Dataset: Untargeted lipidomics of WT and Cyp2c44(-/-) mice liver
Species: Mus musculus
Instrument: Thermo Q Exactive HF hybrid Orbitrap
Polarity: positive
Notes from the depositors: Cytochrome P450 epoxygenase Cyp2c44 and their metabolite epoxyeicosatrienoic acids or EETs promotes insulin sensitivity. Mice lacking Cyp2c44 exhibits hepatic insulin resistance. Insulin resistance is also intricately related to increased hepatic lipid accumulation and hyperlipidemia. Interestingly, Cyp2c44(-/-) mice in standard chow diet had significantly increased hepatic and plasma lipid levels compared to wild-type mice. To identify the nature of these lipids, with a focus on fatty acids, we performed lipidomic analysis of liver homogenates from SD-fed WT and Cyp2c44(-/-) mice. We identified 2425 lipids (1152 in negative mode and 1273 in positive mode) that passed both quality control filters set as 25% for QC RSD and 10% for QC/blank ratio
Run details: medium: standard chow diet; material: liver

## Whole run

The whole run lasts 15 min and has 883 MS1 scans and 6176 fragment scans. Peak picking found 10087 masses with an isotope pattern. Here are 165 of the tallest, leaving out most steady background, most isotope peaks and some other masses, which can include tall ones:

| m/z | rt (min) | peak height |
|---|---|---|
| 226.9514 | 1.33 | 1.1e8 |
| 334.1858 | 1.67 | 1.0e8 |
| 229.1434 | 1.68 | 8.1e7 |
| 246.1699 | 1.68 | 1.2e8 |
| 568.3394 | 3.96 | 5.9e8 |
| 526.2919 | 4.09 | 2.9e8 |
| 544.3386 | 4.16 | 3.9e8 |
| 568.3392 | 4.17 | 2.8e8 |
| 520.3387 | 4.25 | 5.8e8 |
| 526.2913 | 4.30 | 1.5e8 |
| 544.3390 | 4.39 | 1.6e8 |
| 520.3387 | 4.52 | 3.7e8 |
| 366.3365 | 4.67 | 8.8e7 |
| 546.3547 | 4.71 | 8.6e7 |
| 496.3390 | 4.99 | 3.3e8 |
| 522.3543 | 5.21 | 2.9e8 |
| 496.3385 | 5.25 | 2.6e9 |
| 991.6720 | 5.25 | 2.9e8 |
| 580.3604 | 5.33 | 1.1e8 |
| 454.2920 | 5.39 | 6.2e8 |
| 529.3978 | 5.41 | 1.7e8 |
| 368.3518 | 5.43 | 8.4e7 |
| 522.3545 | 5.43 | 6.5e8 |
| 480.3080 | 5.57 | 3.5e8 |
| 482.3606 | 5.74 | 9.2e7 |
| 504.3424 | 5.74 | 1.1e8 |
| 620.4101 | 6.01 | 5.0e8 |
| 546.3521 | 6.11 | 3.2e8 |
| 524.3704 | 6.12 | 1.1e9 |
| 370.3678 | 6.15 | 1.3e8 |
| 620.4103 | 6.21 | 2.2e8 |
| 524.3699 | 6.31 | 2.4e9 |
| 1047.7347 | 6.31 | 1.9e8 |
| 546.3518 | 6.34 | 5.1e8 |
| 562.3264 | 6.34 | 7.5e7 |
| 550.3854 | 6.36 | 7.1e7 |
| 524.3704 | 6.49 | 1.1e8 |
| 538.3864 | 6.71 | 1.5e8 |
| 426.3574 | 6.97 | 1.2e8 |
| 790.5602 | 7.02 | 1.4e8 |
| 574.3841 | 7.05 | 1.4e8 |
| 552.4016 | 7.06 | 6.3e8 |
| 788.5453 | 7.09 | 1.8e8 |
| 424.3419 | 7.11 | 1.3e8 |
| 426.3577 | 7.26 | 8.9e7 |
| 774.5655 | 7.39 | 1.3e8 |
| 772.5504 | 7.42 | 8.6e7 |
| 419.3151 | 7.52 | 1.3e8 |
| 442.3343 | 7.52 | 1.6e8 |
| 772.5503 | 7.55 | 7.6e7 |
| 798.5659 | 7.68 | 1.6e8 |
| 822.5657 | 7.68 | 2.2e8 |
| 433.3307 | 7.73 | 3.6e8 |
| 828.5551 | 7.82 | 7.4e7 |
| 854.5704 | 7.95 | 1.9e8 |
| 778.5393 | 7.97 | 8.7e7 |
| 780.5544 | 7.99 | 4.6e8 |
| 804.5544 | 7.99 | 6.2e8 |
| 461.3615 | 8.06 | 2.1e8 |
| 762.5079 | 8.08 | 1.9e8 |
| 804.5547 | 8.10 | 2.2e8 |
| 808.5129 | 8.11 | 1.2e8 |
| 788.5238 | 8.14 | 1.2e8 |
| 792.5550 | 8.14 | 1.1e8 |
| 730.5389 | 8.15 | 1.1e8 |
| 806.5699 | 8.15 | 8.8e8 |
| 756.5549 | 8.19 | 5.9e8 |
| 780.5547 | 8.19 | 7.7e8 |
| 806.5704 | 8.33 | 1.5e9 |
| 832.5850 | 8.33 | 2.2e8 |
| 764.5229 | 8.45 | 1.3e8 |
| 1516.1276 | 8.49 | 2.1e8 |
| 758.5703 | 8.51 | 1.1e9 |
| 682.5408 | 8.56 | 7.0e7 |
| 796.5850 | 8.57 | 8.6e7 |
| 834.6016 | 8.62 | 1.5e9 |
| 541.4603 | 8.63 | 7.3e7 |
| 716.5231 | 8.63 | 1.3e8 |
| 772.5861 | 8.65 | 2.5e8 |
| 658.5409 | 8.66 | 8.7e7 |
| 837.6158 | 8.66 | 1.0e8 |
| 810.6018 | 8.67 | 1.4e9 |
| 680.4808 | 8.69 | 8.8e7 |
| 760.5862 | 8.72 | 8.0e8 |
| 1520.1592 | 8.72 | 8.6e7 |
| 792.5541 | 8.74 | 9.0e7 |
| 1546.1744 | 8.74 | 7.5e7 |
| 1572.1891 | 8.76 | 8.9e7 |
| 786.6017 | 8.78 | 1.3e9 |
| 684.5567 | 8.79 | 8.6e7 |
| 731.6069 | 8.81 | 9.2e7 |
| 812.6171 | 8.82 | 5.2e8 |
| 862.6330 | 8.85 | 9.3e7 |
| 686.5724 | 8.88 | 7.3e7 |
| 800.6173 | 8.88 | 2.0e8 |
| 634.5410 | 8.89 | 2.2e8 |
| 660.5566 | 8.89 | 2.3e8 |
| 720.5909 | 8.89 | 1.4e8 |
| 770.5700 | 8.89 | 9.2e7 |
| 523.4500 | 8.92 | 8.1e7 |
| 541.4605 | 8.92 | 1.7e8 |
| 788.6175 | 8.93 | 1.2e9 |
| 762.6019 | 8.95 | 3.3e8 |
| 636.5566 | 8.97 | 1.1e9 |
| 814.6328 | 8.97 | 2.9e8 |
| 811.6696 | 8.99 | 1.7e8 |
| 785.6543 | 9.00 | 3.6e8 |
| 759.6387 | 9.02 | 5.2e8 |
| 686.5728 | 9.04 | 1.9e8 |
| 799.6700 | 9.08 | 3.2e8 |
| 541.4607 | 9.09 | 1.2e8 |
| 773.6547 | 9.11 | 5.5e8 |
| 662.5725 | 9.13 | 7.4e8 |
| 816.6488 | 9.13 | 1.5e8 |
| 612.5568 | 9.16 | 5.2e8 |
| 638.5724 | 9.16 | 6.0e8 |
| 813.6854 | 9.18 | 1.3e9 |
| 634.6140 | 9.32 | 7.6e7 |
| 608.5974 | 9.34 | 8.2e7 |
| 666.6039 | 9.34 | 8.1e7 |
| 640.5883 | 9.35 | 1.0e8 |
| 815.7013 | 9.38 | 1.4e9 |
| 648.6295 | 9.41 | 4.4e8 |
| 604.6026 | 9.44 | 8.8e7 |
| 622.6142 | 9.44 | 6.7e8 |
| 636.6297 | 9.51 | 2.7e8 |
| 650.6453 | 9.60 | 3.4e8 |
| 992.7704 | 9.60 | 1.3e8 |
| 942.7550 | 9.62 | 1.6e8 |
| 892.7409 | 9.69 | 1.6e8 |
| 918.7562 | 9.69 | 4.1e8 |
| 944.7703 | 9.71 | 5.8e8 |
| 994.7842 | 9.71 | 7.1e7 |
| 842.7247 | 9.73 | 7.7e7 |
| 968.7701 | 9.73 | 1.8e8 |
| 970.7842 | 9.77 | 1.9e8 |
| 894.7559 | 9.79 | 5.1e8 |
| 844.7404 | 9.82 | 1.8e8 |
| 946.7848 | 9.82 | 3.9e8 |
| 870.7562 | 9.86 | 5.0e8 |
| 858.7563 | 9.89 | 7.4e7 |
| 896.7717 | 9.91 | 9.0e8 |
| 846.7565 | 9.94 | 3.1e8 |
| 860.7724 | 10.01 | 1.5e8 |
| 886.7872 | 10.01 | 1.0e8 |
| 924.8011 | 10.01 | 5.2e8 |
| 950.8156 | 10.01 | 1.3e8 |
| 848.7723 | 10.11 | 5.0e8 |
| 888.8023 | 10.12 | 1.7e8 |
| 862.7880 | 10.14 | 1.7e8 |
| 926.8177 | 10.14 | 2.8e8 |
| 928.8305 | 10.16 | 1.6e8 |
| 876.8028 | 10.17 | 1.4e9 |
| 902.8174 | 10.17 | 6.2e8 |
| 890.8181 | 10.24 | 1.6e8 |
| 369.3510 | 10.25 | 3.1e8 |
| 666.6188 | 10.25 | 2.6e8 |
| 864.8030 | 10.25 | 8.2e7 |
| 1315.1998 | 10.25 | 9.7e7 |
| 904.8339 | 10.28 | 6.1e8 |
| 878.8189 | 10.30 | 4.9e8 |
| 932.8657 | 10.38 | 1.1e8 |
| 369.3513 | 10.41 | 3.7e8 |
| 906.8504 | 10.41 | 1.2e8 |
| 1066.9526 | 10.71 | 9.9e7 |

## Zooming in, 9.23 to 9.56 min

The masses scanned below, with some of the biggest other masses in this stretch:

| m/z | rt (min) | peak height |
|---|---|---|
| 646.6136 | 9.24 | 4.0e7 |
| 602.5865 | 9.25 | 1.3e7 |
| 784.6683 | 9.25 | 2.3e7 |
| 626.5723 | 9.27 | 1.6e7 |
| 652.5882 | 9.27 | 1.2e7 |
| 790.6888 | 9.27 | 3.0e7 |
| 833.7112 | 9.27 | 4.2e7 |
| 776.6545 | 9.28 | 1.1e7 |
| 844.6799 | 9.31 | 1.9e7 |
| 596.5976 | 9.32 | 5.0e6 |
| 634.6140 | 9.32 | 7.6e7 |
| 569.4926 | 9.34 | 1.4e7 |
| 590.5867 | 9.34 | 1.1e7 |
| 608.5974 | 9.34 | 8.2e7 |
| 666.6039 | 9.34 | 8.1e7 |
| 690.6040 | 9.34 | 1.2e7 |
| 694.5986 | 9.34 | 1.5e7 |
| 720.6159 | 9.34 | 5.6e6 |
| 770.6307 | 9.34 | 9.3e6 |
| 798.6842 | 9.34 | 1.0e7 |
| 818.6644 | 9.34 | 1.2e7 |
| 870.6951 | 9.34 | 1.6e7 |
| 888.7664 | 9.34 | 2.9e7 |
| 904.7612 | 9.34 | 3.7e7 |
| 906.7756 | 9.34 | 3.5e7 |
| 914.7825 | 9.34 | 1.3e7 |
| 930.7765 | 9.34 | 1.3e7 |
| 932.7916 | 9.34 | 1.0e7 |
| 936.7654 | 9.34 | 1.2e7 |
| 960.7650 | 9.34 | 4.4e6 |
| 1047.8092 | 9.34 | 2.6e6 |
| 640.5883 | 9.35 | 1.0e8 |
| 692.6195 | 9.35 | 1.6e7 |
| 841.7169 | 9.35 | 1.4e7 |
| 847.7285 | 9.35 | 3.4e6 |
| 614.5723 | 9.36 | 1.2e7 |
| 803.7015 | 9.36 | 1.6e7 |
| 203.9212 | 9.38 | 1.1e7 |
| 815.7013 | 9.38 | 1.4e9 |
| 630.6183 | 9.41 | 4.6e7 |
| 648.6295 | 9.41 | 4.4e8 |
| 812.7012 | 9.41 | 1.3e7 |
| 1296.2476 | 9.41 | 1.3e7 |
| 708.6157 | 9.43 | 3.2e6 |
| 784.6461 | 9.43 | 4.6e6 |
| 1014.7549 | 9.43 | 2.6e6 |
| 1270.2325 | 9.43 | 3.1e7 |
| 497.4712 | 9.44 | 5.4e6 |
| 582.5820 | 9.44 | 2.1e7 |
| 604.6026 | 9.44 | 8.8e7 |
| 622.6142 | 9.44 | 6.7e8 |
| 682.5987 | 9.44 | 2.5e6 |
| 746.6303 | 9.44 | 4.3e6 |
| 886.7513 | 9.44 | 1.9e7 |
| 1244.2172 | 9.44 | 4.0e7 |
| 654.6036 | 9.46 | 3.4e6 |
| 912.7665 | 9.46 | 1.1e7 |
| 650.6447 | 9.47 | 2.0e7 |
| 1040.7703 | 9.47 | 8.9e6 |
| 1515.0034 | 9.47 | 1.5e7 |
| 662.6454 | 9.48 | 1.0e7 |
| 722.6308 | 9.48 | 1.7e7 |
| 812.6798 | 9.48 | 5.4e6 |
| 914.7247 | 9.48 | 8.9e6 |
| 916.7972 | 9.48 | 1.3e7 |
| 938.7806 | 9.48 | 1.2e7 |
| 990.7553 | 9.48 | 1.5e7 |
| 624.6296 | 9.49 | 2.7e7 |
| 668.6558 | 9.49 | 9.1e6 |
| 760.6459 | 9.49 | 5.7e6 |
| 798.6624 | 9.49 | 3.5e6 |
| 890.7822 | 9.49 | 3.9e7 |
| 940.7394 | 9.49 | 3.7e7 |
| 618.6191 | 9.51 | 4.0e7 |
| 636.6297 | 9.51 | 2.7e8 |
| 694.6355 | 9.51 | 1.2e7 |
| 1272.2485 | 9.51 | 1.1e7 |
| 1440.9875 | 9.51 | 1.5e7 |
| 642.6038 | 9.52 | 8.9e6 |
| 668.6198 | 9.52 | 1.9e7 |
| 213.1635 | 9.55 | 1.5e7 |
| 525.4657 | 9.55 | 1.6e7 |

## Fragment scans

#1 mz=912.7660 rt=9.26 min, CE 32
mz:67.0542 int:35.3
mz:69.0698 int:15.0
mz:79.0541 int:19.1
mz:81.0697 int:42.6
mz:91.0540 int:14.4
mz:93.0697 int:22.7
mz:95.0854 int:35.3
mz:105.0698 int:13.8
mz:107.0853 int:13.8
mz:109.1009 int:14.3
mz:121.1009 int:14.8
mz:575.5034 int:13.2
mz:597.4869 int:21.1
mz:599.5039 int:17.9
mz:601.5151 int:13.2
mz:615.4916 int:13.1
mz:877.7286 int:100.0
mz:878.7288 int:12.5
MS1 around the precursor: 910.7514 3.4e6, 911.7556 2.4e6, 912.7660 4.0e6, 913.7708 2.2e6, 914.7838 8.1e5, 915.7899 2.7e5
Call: Likely formula C57H98O7 ([M+NH4]+, ion C57H102NO7+).
Peaks:
  878.7288 C57H98O6+•
  877.7286 C57H97O6+ loss of H2O + NH3
  601.5151 C39H69O4+
  599.5039 C39H67O4+
  597.4869 C39H65O4+
  575.5034 C37H67O4+
  109.1009 C8H13+
  107.0853 C8H11+
  105.0698 C8H9+
  95.0854 C7H11+
  93.0697 C7H9+
  91.0540 C7H7+
  81.0697 C6H9+
  79.0541 C6H7+
  69.0698 C5H9+
  67.0542 C5H7+

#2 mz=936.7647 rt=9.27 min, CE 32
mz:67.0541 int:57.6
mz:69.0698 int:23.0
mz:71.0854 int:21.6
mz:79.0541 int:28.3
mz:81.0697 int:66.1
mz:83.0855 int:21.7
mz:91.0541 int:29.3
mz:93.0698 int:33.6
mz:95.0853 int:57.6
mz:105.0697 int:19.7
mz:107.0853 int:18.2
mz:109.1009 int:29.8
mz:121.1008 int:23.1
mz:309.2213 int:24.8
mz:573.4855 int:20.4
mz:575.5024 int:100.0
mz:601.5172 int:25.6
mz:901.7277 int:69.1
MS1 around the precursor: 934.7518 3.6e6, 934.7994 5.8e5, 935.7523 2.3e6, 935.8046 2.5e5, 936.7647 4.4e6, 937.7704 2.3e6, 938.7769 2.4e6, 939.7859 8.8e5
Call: Tentative composition C59H102NO7+.
Peaks:
  901.7277 C59H97O6+ loss of H2O + NH3
  601.5172 C39H69O4+
  575.5024 C37H67O4+
  573.4855 C37H65O4+
  309.2213 C22H29O+
  109.1009 C8H13+
  107.0853 C8H11+
  105.0697 C8H9+
  95.0853 C7H11+
  93.0698 C7H9+
  91.0541 C7H7+
  83.0855 C6H11+
  81.0697 C6H9+
  79.0541 C6H7+
  71.0854 C5H11+
  69.0698 C5H9+
  67.0541 C5H7+

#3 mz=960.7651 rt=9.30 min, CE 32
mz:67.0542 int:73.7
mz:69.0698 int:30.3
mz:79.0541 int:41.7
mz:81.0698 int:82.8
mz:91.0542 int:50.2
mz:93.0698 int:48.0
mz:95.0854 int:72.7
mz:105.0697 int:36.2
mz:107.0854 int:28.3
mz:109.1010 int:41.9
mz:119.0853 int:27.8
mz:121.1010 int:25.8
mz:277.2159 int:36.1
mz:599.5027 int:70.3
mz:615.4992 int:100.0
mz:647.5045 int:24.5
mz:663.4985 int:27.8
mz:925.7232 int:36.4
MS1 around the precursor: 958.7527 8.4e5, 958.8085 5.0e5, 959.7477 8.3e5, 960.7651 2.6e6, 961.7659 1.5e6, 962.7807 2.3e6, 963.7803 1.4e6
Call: Mass differences fit H2O + NH3 to 925.7232. Small ions: 119.0853 C9H11+, 109.1010 C8H13+, 107.0854 C8H11+, 105.0697 C8H9+, 95.0854 C7H11+, 93.0698 C7H9+, 91.0542 C7H7+, 81.0698 C6H9+, 79.0541 C6H7+, 69.0698 C5H9+, 67.0542 C5H7+. Commonly read as 91.0542 (benzyl or tropylium), though other structures fit.

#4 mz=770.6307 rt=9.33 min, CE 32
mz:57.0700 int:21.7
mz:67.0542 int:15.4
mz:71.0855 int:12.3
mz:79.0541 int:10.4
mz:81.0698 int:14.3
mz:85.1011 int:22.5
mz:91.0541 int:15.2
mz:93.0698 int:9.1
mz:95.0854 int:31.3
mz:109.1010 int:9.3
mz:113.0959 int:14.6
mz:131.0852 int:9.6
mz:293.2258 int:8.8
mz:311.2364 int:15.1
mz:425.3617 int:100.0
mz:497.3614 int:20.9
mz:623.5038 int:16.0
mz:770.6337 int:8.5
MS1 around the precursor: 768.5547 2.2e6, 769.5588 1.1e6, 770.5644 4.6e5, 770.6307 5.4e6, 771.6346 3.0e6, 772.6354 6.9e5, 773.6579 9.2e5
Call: Level 3: TG 45:6 | C48H80O6 | [M+NH4]+. Only the total of carbons and double bonds is known.
Peaks:
  770.6337 C48H84NO6+ precursor
  623.5038 C41H67O4+
  497.3614 C32H49O4+
  425.3617 C26H49O4+
  311.2364 C22H31O+
  293.2258 C22H29+
  131.0852 C10H11+
  113.0959 C7H13O+
  109.1010 C8H13+
  95.0854 C7H11+
  93.0698 C7H9+
  91.0541 C7H7+
  85.1011 C6H13+
  81.0698 C6H9+
  79.0541 C6H7+
  71.0855 C5H11+
  67.0542 C5H7+
  57.0700 C4H9+

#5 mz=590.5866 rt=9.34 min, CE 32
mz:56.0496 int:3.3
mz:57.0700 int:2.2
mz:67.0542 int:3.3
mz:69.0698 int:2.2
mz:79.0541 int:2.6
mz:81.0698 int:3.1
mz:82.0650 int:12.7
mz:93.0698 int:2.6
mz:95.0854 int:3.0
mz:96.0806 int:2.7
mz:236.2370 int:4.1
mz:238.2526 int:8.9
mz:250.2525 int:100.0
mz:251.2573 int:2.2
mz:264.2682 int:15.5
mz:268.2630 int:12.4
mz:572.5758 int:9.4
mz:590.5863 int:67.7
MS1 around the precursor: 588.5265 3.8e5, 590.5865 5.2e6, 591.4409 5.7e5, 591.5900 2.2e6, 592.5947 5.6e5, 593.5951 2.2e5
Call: The ion is C39H76NO2+.
Peaks:
  590.5863 C39H76NO2+ precursor
  572.5758 C39H74NO+ loss of H2O
  268.2630 C17H34NO+
  264.2682 C18H34N+
  250.2525 C17H32N+
  238.2526 C16H32N+
  236.2370 C16H30N+
  82.0650 C5H8N+

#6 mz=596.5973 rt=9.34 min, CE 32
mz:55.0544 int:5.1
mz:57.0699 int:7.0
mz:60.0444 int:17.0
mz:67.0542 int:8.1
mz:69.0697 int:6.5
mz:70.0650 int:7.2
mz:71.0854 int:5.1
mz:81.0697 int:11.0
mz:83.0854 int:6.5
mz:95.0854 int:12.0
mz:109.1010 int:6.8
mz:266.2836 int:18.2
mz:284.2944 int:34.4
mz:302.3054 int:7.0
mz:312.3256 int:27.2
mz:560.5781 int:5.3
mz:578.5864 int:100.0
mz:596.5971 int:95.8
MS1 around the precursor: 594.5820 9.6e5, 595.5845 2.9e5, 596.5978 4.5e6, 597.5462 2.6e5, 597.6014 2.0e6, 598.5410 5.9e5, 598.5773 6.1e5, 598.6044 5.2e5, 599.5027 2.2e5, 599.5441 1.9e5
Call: Likely formula C38H77NO3 ([M+H]+, ion C38H78NO3+).
Peaks:
  596.5971 C38H78NO3+ precursor
  578.5864 C38H76NO2+ loss of H2O
  560.5781 C38H74NO+ loss of 2 H2O
  312.3256 C20H42NO+
  302.3054 C18H40NO2+
  284.2944 C18H38NO+
  266.2836 C18H36N+
  109.1010 C8H13+
  95.0854 C7H11+
  83.0854 C6H11+
  81.0697 C6H9+
  71.0854 C5H11+
  70.0650 C4H8N+
  69.0697 C5H9+
  67.0542 C5H7+
  60.0444 C2H6NO+
  57.0699 C4H9+
  55.0544 C4H7+

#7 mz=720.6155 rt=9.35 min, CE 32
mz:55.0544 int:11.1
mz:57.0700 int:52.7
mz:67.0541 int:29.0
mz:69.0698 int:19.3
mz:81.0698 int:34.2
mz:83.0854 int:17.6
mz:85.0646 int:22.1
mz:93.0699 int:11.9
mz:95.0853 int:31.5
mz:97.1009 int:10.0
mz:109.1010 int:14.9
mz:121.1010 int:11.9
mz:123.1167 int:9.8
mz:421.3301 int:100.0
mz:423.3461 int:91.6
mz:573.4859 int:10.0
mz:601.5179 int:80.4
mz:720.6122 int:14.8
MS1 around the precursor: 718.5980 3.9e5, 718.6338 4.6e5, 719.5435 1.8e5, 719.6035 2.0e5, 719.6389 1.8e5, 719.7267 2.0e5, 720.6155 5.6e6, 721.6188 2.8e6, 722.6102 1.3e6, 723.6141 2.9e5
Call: Level 3: TG 41:3 | C44H78O6 | [M+NH4]+. Sum composition; the individual chains are not resolved.
Peaks:
  720.6122 C44H82NO6+ precursor
  601.5179 C39H69O4+
  573.4859 C37H65O4+
  423.3461 C26H47O4+
  421.3301 C26H45O4+
  109.1010 C8H13+
  97.1009 C7H13+
  95.0853 C7H11+
  93.0699 C7H9+
  85.0646 C5H9O+
  83.0854 C6H11+
  81.0698 C6H9+
  69.0698 C5H9+
  67.0541 C5H7+
  57.0700 C4H9+
  55.0544 C4H7+

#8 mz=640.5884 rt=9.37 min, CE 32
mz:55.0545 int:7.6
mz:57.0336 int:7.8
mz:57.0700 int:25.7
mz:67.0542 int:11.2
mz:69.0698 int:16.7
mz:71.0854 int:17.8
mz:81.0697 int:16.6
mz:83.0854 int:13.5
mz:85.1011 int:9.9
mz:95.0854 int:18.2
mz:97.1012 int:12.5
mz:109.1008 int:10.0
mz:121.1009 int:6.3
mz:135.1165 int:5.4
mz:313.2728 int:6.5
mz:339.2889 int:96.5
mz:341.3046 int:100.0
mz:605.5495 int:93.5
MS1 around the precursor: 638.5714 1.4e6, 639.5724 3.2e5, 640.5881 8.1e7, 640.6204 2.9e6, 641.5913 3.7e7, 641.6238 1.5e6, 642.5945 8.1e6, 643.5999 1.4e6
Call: The fragments point to diacylglycerol: DG 18:0_18:1, C39H74O5, [M+NH4]+. Chain lengths come from the fragments; sn-positions and double-bond positions are open.
Peaks:
  605.5495 C39H73O4+ loss of H2O + NH3
  341.3046 C21H41O3+
  339.2889 C21H39O3+
  313.2728 C19H37O3+
  135.1165 C10H15+
  109.1008 C8H13+
  97.1012 C7H13+
  95.0854 C7H11+
  85.1011 C6H13+
  83.0854 C6H11+
  81.0697 C6H9+
  71.0854 C5H11+
  69.0698 C5H9+
  67.0542 C5H7+
  57.0700 C4H9+
  57.0336 C3H5O+
  55.0545 C4H7+

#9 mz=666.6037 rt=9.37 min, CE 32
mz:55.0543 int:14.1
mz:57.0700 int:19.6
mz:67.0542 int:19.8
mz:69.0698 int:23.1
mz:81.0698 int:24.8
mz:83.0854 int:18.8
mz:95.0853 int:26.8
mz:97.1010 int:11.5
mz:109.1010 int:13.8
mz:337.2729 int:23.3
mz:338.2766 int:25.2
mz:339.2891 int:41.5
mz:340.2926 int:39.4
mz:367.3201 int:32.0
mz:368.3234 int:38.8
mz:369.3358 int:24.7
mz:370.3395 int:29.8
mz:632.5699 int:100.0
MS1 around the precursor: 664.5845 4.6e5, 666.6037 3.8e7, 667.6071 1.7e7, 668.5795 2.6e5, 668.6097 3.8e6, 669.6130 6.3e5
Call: Tentative composition C41H80NO5+.
Peaks:
  632.5699 C41H76O4+•
  369.3358 C23H45O3+
  367.3201 C23H43O3+
  339.2891 C21H39O3+
  337.2729 C21H37O3+
  109.1010 C8H13+
  97.1010 C7H13+
  95.0853 C7H11+
  83.0854 C6H11+
  81.0698 C6H9+
  69.0698 C5H9+
  67.0542 C5H7+
  57.0700 C4H9+
  55.0543 C4H7+

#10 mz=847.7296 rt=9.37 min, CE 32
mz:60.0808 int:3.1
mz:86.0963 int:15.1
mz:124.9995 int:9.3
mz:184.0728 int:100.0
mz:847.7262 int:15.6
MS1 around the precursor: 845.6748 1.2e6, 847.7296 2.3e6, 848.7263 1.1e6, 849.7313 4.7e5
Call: Tentative composition C48H100N2O7P+. A better scan would help confirm this.
Peaks:
  847.7262 C48H100N2O7P+ precursor
  184.0728 C5H15NO4P+
  124.9995 C2H6O4P+
  86.0963 C5H12N+

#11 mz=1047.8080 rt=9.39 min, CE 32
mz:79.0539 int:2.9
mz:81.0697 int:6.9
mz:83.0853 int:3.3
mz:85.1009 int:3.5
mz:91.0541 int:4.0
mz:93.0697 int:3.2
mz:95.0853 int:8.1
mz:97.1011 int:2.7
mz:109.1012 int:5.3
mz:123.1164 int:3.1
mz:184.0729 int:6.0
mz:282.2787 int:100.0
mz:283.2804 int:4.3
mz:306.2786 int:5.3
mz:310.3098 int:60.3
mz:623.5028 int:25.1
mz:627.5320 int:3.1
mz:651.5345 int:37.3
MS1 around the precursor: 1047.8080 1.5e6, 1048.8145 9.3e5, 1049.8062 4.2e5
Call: Small ions: 109.1012 C8H13+, 95.0853 C7H11+, 81.0697 C6H9+.

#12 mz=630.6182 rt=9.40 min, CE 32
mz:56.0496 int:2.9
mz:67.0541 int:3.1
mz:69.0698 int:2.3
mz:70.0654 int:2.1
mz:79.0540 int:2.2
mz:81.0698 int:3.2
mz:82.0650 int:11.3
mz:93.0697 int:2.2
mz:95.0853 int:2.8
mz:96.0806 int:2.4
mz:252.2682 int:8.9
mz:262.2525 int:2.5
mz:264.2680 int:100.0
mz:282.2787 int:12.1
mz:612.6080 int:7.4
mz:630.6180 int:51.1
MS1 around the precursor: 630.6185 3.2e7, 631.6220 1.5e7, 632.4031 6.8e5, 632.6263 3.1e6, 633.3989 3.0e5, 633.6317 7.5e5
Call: The ion is C42H80NO2+. Class: Sphingolipids.
Peaks:
  630.6180 C42H80NO2+ precursor
  612.6080 C42H78NO+ loss of H2O
  282.2787 C18H36NO+
  264.2680 C18H34N+
  252.2682 C17H34N+
  82.0650 C5H8N+

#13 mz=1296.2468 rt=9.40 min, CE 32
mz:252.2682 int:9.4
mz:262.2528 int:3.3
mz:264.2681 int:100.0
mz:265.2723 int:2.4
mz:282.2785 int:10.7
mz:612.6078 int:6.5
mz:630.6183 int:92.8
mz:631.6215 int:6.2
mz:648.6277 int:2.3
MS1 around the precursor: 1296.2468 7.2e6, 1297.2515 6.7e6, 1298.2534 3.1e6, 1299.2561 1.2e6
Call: The ion is C84H163N2O6+.
Peaks:
  282.2785 C18H36NO+
  264.2681 C18H34N+
  252.2682 C17H34N+

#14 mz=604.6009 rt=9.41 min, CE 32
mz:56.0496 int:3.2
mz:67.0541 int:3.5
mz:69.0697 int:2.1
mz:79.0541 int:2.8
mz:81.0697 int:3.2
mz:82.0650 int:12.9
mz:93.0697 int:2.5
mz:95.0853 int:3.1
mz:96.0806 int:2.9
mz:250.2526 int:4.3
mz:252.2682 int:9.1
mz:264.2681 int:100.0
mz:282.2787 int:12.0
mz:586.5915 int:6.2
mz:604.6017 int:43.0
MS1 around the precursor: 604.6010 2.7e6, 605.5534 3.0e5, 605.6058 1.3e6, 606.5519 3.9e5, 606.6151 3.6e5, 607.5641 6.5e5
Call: The ion is C40H78NO2+.
Peaks:
  604.6017 C40H78NO2+ precursor
  586.5915 C40H76NO+ loss of H2O
  282.2787 C18H36NO+
  264.2681 C18H34N+
  252.2682 C17H34N+
  250.2526 C17H32N+
  82.0650 C5H8N+

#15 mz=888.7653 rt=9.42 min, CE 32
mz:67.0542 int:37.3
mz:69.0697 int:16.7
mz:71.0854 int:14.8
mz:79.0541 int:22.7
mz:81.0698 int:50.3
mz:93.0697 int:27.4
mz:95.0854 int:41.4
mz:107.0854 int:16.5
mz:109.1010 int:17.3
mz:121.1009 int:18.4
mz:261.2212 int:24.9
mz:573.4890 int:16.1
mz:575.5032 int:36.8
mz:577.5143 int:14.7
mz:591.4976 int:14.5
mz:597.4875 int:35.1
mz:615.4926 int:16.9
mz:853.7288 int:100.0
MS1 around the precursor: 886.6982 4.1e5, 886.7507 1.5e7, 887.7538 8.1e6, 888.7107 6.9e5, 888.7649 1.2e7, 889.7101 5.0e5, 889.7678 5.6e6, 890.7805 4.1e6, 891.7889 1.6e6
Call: Tentative composition C55H102NO7+.
Peaks:
  853.7288 C55H97O6+ loss of H2O + NH3
  591.4976 C37H67O5+
  577.5143 C37H69O4+
  575.5032 C37H67O4+
  573.4890 C37H65O4+
  261.2212 C18H29O+
  109.1010 C8H13+
  107.0854 C8H11+
  95.0854 C7H11+
  93.0697 C7H9+
  81.0698 C6H9+
  79.0541 C6H7+
  71.0854 C5H11+
  69.0697 C5H9+
  67.0542 C5H7+

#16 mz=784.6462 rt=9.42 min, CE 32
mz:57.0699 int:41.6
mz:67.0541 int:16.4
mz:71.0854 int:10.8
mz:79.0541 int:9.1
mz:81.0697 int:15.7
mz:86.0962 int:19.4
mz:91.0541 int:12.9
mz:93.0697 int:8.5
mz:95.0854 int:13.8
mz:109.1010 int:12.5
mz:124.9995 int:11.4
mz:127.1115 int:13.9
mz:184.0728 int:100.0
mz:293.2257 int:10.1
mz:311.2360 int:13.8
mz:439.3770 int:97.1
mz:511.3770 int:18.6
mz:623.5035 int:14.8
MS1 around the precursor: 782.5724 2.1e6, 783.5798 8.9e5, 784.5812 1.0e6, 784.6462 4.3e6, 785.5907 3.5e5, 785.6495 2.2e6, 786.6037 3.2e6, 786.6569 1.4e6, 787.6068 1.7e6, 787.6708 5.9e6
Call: Level 4: C49H86NO6+.
Peaks:
  623.5035 C41H67O4+
  511.3770 C33H51O4+
  439.3770 C27H51O4+
  311.2360 C22H31O+
  293.2257 C22H29+
  127.1115 C8H15O+
  109.1010 C8H13+
  95.0854 C7H11+
  93.0697 C7H9+
  91.0541 C7H7+
  86.0962 C5H12N+
  81.0697 C6H9+
  79.0541 C6H7+
  71.0854 C5H11+
  67.0541 C5H7+
  57.0699 C4H9+

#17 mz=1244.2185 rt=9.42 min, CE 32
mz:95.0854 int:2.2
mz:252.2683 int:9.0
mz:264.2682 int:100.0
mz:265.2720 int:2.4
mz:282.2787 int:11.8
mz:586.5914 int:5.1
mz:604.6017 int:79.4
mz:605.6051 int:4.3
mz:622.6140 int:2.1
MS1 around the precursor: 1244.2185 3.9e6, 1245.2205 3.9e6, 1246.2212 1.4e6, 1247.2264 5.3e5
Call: The ion is C80H159N2O6+.
Peaks:
  282.2787 C18H36NO+
  264.2682 C18H34N+
  252.2683 C17H34N+

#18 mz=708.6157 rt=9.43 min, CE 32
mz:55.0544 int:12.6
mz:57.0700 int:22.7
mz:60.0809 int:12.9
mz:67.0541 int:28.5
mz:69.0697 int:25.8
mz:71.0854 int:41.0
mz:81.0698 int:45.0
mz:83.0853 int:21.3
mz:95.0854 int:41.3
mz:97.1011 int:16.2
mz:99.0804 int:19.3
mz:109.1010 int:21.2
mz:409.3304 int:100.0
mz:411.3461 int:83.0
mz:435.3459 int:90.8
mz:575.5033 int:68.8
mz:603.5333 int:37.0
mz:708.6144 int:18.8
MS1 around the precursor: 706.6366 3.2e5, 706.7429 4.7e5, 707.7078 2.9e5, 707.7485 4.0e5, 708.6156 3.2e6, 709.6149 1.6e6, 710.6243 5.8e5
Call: The ion is C43H82NO6+. Class: Glycerolipids.
Peaks:
  708.6144 C43H82NO6+ precursor
  603.5333 C39H71O4+
  575.5033 C37H67O4+
  435.3459 C27H47O4+
  411.3461 C25H47O4+
  409.3304 C25H45O4+
  109.1010 C8H13+
  99.0804 C6H11O+
  97.1011 C7H13+
  95.0854 C7H11+
  83.0853 C6H11+
  81.0698 C6H9+
  71.0854 C5H11+
  69.0697 C5H9+
  67.0541 C5H7+
  57.0700 C4H9+
  55.0544 C4H7+

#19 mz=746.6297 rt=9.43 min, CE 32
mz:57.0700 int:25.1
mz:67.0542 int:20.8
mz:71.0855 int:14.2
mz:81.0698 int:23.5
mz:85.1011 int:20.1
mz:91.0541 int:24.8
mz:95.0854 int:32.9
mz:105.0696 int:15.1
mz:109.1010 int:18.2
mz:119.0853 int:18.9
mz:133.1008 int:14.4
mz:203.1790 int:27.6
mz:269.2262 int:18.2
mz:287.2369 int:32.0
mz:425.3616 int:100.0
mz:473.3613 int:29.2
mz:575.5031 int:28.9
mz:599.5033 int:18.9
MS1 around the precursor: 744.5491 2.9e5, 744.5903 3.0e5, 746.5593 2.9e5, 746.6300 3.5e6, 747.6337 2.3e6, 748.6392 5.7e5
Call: Lipid: TG 43:4 (C46H80O6, [M+NH4]+).
Peaks:
  599.5033 C39H67O4+
  575.5031 C37H67O4+
  473.3613 C30H49O4+
  425.3616 C26H49O4+
  287.2369 C20H31O+
  269.2262 C20H29+
  203.1790 C15H23+
  133.1008 C10H13+
  119.0853 C9H11+
  109.1010 C8H13+
  105.0696 C8H9+
  95.0854 C7H11+
  91.0541 C7H7+
  85.1011 C6H13+
  81.0698 C6H9+
  71.0855 C5H11+
  67.0542 C5H7+
  57.0700 C4H9+

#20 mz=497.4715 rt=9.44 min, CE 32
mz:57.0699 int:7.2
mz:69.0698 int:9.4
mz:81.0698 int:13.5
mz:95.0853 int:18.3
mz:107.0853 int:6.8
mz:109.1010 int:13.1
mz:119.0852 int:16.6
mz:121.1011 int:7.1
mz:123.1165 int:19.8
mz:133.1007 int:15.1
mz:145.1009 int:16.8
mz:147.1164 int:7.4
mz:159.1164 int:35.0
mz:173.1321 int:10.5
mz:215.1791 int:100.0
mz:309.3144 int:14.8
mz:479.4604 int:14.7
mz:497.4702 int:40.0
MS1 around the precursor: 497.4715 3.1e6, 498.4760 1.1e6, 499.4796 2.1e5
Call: Tentative composition C35H61O+.
Peaks:
  497.4702 C35H61O+ precursor
  479.4604 C35H59+ loss of H2O
  309.3144 C21H41O+
  215.1791 C16H23+
  173.1321 C13H17+
  159.1164 C12H15+
  147.1164 C11H15+
  145.1009 C11H13+
  133.1007 C10H13+
  119.0852 C9H11+
  109.1010 C8H13+
  107.0853 C8H11+
  95.0853 C7H11+
  81.0698 C6H9+
  69.0698 C5H9+
  57.0699 C4H9+

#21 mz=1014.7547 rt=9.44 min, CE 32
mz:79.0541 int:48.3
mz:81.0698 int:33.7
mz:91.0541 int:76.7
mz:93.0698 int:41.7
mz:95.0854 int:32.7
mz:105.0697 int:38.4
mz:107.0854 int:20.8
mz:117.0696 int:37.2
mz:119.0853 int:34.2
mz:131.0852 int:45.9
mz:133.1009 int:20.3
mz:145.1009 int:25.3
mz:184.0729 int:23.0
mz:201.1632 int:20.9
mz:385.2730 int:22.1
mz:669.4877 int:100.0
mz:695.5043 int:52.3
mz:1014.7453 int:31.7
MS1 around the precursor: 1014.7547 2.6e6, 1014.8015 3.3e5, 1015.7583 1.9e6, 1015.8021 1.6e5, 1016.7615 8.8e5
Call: Tentative composition C67H100NO6+.
Peaks:
  1014.7453 C67H100NO6+ precursor
  695.5043 C47H67O4+
  669.4877 C45H65O4+
  385.2730 C25H37O3+
  201.1632 C15H21+
  145.1009 C11H13+
  133.1009 C10H13+
  131.0852 C10H11+
  119.0853 C9H11+
  117.0696 C9H9+
  107.0854 C8H11+
  105.0697 C8H9+
  95.0854 C7H11+
  93.0698 C7H9+
  91.0541 C7H7+
  81.0698 C6H9+
  79.0541 C6H7+

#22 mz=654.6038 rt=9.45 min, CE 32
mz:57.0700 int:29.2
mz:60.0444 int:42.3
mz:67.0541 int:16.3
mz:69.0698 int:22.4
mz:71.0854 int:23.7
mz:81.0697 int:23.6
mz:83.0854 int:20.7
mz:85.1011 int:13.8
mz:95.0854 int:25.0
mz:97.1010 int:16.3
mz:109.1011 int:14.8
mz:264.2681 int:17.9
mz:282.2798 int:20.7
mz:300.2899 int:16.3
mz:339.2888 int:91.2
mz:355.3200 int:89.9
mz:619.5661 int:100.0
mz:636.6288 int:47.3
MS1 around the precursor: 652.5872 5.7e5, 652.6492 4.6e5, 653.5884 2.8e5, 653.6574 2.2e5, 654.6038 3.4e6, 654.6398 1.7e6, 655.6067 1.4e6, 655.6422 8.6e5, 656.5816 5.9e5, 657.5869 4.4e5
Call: The ion is C40H80NO5+.
Peaks:
  619.5661 C40H75O4+ loss of H2O + NH3
  355.3200 C22H43O3+
  339.2888 C21H39O3+
  300.2899 C18H38NO2+
  282.2798 C18H36NO+
  264.2681 C18H34N+
  109.1011 C8H13+
  97.1010 C7H13+
  95.0854 C7H11+
  85.1011 C6H13+
  83.0854 C6H11+
  81.0697 C6H9+
  71.0854 C5H11+
  69.0698 C5H9+
  67.0541 C5H7+
  57.0700 C4H9+

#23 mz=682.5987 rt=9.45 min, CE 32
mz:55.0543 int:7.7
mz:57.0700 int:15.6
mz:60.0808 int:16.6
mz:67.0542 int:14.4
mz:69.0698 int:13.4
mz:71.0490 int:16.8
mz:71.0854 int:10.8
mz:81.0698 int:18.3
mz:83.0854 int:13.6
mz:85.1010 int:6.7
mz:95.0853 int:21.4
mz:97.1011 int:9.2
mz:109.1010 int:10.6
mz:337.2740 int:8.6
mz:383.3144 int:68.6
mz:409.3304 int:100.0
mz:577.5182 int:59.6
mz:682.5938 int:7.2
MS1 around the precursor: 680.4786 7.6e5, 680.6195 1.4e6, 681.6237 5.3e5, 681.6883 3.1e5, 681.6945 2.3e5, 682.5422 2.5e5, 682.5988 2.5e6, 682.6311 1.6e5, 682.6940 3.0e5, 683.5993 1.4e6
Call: Likely formula C41H76O6 ([M+NH4]+, ion C41H80NO6+).
Peaks:
  682.5938 C41H80NO6+ precursor
  577.5182 C37H69O4+
  409.3304 C25H45O4+
  383.3144 C23H43O4+
  337.2740 C21H37O3+
  109.1010 C8H13+
  97.1011 C7H13+
  95.0853 C7H11+
  85.1010 C6H13+
  83.0854 C6H11+
  81.0698 C6H9+
  71.0854 C5H11+
  71.0490 C4H7O+
  69.0698 C5H9+
  67.0542 C5H7+
  57.0700 C4H9+
  55.0543 C4H7+

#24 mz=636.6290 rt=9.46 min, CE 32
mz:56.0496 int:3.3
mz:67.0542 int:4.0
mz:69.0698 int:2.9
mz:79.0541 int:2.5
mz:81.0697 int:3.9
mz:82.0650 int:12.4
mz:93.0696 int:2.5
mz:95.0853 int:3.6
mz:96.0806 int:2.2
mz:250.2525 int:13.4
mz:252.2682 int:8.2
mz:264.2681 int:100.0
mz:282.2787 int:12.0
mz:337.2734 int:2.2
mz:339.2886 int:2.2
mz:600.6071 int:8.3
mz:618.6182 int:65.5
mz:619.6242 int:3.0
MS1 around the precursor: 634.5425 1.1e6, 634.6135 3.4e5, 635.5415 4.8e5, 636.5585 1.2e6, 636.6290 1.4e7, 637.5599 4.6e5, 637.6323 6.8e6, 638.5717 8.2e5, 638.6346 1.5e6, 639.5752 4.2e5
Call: Fragments are those of a ceramide. Mass fits Cer 18:1;O2/23:0, C41H81NO3, as [M+H]+. Double-bond positions are not determined.
Peaks:
  618.6182 C41H80NO2+ loss of H2O
  600.6071 C41H78NO+ loss of 2 H2O
  282.2787 C18H36NO+
  264.2681 C18H34N+
  252.2682 C17H34N+
  250.2525 C17H32N+
  82.0650 C5H8N+
  67.0542 C5H7+

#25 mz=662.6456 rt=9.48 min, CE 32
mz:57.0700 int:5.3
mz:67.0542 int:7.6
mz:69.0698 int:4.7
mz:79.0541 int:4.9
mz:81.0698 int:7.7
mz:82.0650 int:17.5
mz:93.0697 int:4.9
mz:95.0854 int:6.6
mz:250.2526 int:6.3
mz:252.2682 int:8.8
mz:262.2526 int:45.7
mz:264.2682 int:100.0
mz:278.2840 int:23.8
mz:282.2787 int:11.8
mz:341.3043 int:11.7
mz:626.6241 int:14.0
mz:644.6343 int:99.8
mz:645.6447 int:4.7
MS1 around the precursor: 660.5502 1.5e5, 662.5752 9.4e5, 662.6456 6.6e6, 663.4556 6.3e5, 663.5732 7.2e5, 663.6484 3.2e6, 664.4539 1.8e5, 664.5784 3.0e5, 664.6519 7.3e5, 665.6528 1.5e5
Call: Cer 43:2;O2, C43H83NO3, [M+H]+; ceramide by its class-specific fragments.
Peaks:
  644.6343 C43H82NO2+ loss of H2O
  626.6241 C43H80NO+ loss of 2 H2O
  341.3043 C21H41O3+
  282.2787 C18H36NO+
  278.2840 C19H36N+
  264.2682 C18H34N+
  262.2526 C18H32N+
  252.2682 C17H34N+
  250.2526 C17H32N+
  95.0854 C7H11+
  93.0697 C7H9+
  82.0650 C5H8N+
  81.0698 C6H9+
  79.0541 C6H7+
  69.0698 C5H9+
  67.0542 C5H7+
  57.0700 C4H9+

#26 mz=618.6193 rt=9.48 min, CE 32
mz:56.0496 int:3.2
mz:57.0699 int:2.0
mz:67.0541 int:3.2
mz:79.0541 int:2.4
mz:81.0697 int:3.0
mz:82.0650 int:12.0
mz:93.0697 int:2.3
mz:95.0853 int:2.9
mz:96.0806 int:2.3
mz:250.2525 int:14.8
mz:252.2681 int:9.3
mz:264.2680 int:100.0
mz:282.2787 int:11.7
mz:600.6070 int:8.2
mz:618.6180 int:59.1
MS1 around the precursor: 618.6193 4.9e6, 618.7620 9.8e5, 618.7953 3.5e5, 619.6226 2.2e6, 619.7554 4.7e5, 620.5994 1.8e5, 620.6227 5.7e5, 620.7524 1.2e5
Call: Elutes with scan 24, and together they fit one molecule, C41H81NO3, as [M+H]+ there and [M+H-H2O]+ here. The ion is then C41H80NO2+.
Peaks:
  618.6180 C41H80NO2+ precursor
  600.6070 C41H78NO+ loss of H2O
  282.2787 C18H36NO+
  264.2680 C18H34N+
  252.2681 C17H34N+
  250.2525 C17H32N+
  82.0650 C5H8N+

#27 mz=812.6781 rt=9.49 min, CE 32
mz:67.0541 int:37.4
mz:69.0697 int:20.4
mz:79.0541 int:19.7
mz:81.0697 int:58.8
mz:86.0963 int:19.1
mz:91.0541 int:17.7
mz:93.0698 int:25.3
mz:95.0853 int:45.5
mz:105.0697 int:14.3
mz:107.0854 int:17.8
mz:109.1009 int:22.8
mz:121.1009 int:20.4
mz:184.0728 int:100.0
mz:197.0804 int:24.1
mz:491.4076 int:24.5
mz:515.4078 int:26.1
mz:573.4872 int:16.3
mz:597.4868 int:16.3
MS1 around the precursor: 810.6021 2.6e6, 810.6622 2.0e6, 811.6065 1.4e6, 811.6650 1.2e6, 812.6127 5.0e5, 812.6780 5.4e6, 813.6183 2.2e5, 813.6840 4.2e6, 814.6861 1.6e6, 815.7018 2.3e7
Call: Precursor ion composition C51H90NO6+; no structure assigned.
Peaks:
  597.4868 C39H65O4+
  573.4872 C37H65O4+
  515.4078 C33H55O4+
  491.4076 C31H55O4+
  197.0804 C10H13O4+
  109.1009 C8H13+
  107.0854 C8H11+
  105.0697 C8H9+
  95.0853 C7H11+
  93.0698 C7H9+
  91.0541 C7H7+
  86.0963 C5H12N+
  81.0697 C6H9+
  79.0541 C6H7+
  69.0697 C5H9+
  67.0541 C5H7+

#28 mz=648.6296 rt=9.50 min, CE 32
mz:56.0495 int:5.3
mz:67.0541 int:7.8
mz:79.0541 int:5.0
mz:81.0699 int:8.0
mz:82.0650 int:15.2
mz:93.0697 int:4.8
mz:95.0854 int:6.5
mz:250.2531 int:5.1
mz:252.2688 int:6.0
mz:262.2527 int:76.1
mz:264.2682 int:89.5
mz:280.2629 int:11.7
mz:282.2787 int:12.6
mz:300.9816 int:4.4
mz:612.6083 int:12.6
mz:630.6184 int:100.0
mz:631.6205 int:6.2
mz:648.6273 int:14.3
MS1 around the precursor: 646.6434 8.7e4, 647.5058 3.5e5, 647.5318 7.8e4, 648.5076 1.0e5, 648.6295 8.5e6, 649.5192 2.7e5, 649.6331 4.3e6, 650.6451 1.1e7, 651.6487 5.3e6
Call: Lipid: Cer 42:2;O2 (C42H81NO3, [M+H]+). Only the total of carbons and double bonds is known.
Peaks:
  648.6273 C42H82NO3+ precursor
  630.6184 C42H80NO2+ loss of H2O
  612.6083 C42H78NO+ loss of 2 H2O
  282.2787 C18H36NO+
  280.2629 C18H34NO+
  264.2682 C18H34N+
  262.2527 C18H32N+
  252.2688 C17H34N+
  250.2531 C17H32N+
  95.0854 C7H11+
  93.0697 C7H9+
  82.0650 C5H8N+
  81.0699 C6H9+
  79.0541 C6H7+
  67.0541 C5H7+
  56.0495 C3H6N+

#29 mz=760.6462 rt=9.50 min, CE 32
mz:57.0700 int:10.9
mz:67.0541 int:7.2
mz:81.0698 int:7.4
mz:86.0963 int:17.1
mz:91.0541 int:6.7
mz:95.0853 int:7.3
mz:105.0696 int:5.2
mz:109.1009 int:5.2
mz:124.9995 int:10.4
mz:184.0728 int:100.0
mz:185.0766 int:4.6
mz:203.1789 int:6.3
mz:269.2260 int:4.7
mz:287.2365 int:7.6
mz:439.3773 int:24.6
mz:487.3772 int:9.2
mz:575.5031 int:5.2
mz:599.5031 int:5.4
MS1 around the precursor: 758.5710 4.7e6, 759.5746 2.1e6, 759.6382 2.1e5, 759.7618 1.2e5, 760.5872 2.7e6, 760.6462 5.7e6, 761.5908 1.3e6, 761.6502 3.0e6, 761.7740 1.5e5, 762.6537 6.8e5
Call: Precursor ion composition C47H86NO6+; no structure assigned.
Peaks:
  599.5031 C39H67O4+
  575.5031 C37H67O4+
  487.3772 C31H51O4+
  439.3773 C27H51O4+
  287.2365 C20H31O+
  269.2260 C20H29+
  203.1789 C15H23+
  109.1009 C8H13+
  105.0696 C8H9+
  95.0853 C7H11+
  91.0541 C7H7+
  86.0963 C5H12N+
  81.0698 C6H9+
  67.0541 C5H7+
  57.0700 C4H9+

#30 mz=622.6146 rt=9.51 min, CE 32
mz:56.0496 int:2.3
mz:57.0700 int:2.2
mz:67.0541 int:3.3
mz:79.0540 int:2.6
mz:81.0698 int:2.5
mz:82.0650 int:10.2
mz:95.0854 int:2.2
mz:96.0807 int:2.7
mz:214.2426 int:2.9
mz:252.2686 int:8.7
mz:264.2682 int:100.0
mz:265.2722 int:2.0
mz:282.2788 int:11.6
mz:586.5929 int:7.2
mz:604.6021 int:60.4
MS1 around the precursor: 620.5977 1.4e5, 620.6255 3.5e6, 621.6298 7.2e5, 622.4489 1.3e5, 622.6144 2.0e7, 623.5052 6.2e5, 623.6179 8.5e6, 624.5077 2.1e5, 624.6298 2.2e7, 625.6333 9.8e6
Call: Lipid: Cer 18:1;O2/22:0 (C40H79NO3, [M+H]+).
Peaks:
  604.6021 C40H78NO2+ loss of H2O
  586.5929 C40H76NO+ loss of 2 H2O
  282.2788 C18H36NO+
  264.2682 C18H34N+
  252.2686 C17H34N+
  82.0650 C5H8N+

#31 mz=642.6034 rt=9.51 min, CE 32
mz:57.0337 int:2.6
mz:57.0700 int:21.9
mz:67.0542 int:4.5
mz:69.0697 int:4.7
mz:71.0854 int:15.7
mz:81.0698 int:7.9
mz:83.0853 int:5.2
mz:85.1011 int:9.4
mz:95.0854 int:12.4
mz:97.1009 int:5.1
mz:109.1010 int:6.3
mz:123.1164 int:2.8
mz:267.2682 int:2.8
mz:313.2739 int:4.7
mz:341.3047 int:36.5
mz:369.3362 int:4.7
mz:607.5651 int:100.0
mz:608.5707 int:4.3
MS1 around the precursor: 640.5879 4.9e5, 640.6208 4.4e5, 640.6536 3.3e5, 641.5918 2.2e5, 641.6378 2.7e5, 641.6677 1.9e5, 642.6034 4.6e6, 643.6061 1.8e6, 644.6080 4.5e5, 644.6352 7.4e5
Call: Fragments are those of a diacylglycerol. Mass fits DG 18:0_18:0, C39H76O5, as [M+NH4]+. The spectrum gives chain length, not branching or attachment site.
Peaks:
  607.5651 C39H75O4+ loss of H2O + NH3
  369.3362 C23H45O3+
  341.3047 C21H41O3+
  313.2739 C19H37O3+
  109.1010 C8H13+
  97.1009 C7H13+
  95.0854 C7H11+
  85.1011 C6H13+
  83.0853 C6H11+
  81.0698 C6H9+
  71.0854 C5H11+
  69.0697 C5H9+
  67.0542 C5H7+
  57.0700 C4H9+

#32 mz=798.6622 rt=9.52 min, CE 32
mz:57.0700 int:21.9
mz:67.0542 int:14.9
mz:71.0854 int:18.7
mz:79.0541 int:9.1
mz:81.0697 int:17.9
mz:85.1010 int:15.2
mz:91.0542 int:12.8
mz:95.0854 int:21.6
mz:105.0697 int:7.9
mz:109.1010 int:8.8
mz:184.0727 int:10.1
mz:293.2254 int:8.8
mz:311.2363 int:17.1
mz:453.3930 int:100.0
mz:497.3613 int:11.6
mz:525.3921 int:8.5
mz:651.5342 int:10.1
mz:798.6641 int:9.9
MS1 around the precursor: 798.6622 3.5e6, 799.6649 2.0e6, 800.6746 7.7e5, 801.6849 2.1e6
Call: Lipid: TG 47:6 (C50H84O6, [M+NH4]+). Sum composition; the individual chains are not resolved.
Peaks:
  798.6641 C50H88NO6+ precursor
  651.5342 C43H71O4+
  525.3921 C34H53O4+
  497.3613 C32H49O4+
  453.3930 C28H53O4+
  311.2363 C22H31O+
  293.2254 C22H29+
  109.1010 C8H13+
  105.0697 C8H9+
  95.0854 C7H11+
  91.0542 C7H7+
  85.1010 C6H13+
  81.0697 C6H9+
  79.0541 C6H7+
  71.0854 C5H11+
  67.0542 C5H7+
  57.0700 C4H9+

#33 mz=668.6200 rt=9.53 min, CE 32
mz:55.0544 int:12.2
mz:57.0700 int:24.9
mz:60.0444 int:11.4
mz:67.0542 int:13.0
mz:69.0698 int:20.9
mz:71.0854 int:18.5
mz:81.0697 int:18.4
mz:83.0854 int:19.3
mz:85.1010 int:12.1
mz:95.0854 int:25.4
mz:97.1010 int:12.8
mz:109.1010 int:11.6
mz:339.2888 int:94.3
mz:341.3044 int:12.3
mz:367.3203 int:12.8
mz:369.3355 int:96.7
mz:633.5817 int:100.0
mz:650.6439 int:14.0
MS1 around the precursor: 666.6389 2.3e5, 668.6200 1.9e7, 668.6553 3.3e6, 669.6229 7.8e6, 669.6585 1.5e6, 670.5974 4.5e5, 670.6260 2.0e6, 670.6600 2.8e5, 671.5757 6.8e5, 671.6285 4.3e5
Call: The ion is C41H82NO5+.
Peaks:
  633.5817 C41H77O4+ loss of H2O + NH3
  369.3355 C23H45O3+
  367.3203 C23H43O3+
  341.3044 C21H41O3+
  339.2888 C21H39O3+
  109.1010 C8H13+
  97.1010 C7H13+
  95.0854 C7H11+
  85.1010 C6H13+
  83.0854 C6H11+
  81.0697 C6H9+
  71.0854 C5H11+
  69.0698 C5H9+
  67.0542 C5H7+
  57.0700 C4H9+
  55.0544 C4H7+

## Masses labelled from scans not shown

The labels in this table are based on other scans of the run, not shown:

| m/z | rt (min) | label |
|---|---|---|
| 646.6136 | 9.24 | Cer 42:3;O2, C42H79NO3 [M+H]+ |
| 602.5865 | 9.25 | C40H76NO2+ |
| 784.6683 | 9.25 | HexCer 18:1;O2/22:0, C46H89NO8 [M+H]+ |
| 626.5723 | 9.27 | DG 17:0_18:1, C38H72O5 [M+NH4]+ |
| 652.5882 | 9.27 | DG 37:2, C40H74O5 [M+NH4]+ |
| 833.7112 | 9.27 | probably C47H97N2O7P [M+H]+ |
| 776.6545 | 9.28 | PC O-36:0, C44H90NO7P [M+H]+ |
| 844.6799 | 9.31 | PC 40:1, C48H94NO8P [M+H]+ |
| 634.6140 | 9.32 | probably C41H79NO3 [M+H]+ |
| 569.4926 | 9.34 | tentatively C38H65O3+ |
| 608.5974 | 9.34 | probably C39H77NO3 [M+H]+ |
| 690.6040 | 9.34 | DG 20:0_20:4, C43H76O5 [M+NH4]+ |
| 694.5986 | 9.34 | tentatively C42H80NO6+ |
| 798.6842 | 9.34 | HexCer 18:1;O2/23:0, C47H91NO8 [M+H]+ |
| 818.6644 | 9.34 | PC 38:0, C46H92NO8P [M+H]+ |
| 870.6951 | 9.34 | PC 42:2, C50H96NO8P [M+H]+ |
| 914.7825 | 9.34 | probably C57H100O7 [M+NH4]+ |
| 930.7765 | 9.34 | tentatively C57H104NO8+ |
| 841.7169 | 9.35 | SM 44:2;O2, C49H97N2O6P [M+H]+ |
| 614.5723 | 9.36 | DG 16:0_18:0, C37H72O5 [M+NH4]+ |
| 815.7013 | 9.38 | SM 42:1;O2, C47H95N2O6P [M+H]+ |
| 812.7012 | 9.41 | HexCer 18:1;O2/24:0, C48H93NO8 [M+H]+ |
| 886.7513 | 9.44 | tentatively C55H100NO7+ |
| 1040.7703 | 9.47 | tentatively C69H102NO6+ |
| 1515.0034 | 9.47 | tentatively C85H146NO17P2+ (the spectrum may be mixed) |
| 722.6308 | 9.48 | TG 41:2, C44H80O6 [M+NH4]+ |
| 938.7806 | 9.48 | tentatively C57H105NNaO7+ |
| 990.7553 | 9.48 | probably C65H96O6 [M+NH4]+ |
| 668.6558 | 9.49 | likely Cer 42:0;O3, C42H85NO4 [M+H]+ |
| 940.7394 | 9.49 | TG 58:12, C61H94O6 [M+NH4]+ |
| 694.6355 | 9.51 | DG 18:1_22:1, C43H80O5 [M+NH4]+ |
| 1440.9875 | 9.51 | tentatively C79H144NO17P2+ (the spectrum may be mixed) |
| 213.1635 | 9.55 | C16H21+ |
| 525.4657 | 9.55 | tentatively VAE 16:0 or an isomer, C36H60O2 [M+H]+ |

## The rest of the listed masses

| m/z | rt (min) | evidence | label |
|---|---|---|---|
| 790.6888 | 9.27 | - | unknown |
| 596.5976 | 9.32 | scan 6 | probably C38H77NO3 [M+H]+ |
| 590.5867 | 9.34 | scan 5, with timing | probably [M+H-H2O]+ of the molecule that gives 608.5974 (C39H77NO3) |
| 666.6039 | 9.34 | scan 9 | tentatively C41H80NO5+ |
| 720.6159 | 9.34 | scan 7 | TG 41:3, C44H78O6 [M+NH4]+ |
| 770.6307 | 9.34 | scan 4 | TG 45:6, C48H80O6 [M+NH4]+ |
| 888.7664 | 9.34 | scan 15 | tentatively C55H102NO7+ |
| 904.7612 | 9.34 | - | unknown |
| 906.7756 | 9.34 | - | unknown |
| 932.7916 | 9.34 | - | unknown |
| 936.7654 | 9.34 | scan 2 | tentatively C59H102NO7+ |
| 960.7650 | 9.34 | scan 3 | unknown |
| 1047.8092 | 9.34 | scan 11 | unknown |
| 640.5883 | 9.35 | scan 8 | DG 18:0_18:1, C39H74O5 [M+NH4]+ |
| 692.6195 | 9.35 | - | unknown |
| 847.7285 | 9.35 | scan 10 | tentatively C48H100N2O7P+ |
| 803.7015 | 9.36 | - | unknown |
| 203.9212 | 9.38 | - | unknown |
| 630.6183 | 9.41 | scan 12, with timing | probably [M+H-H2O]+ of the molecule that gives 648.6295 (Cer 42:2;O2) |
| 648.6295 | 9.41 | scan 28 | Cer 42:2;O2, C42H81NO3 [M+H]+ |
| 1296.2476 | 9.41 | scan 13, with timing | probably [2M+H]+ of the molecule that gives 648.6295 (Cer 42:2;O2) |
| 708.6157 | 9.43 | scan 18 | C43H82NO6+ |
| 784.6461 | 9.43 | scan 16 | C49H86NO6+ |
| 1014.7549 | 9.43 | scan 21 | tentatively C67H100NO6+ |
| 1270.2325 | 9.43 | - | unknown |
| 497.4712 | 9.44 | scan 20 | tentatively C35H61O+ |
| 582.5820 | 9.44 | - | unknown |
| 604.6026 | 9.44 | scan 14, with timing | probably [M+H-H2O]+ of the molecule that gives 622.6142 (Cer 18:1;O2/22:0) |
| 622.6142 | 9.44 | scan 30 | Cer 18:1;O2/22:0, C40H79NO3 [M+H]+ |
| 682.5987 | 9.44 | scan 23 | probably C41H76O6 [M+NH4]+ |
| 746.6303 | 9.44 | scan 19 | TG 43:4, C46H80O6 [M+NH4]+ |
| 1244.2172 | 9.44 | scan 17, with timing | probably [2M+H]+ of the molecule that gives 622.6142 (Cer 18:1;O2/22:0) |
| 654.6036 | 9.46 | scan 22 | C40H80NO5+ |
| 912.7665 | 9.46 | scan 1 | probably C57H98O7 [M+NH4]+ |
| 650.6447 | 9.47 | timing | probably [M+H-H2O]+ of the molecule that gives 668.6558 (likely Cer 42:0;O3) |
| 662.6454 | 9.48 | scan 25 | Cer 43:2;O2, C43H83NO3 [M+H]+ |
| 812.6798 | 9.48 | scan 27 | C51H90NO6+ |
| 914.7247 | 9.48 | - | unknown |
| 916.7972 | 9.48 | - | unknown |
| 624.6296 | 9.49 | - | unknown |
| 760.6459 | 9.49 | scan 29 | C47H86NO6+ |
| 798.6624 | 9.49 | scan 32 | TG 47:6, C50H84O6 [M+NH4]+ |
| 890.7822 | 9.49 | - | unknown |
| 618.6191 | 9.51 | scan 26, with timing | probably [M+H-H2O]+ of the molecule that gives 636.6297 (Cer 18:1;O2/23:0) |
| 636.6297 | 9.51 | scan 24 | Cer 18:1;O2/23:0, C41H81NO3 [M+H]+ |
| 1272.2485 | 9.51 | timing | probably [2M+H]+ of the molecule that gives 636.6297 (Cer 18:1;O2/23:0) |
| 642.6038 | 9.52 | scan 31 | DG 18:0_18:0, C39H76O5 [M+NH4]+ |
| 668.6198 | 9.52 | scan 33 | C41H82NO5+ |

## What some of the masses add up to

- At 9.34 min, 2 masses probably come from one molecule, C39H77NO3: 608.5974 [M+H]+ and 590.5867 [M+H-H2O]+.
- At 9.41 min, 3 masses probably come from one molecule, Cer 42:2;O2 (C42H81NO3): 648.6295 [M+H]+, 630.6183 [M+H-H2O]+ and 1296.2476 [2M+H]+.
- At 9.44 min, 3 masses probably come from one molecule, Cer 18:1;O2/22:0 (C40H79NO3): 622.6142 [M+H]+, 604.6026 [M+H-H2O]+ and 1244.2172 [2M+H]+.
- At 9.49 min, 2 masses probably come from one molecule, likely Cer 42:0;O3 (C42H85NO4): 668.6558 [M+H]+ and 650.6447 [M+H-H2O]+.
- At 9.51 min, 3 masses probably come from one molecule, Cer 18:1;O2/23:0 (C41H81NO3): 636.6297 [M+H]+, 618.6191 [M+H-H2O]+ and 1272.2485 [2M+H]+.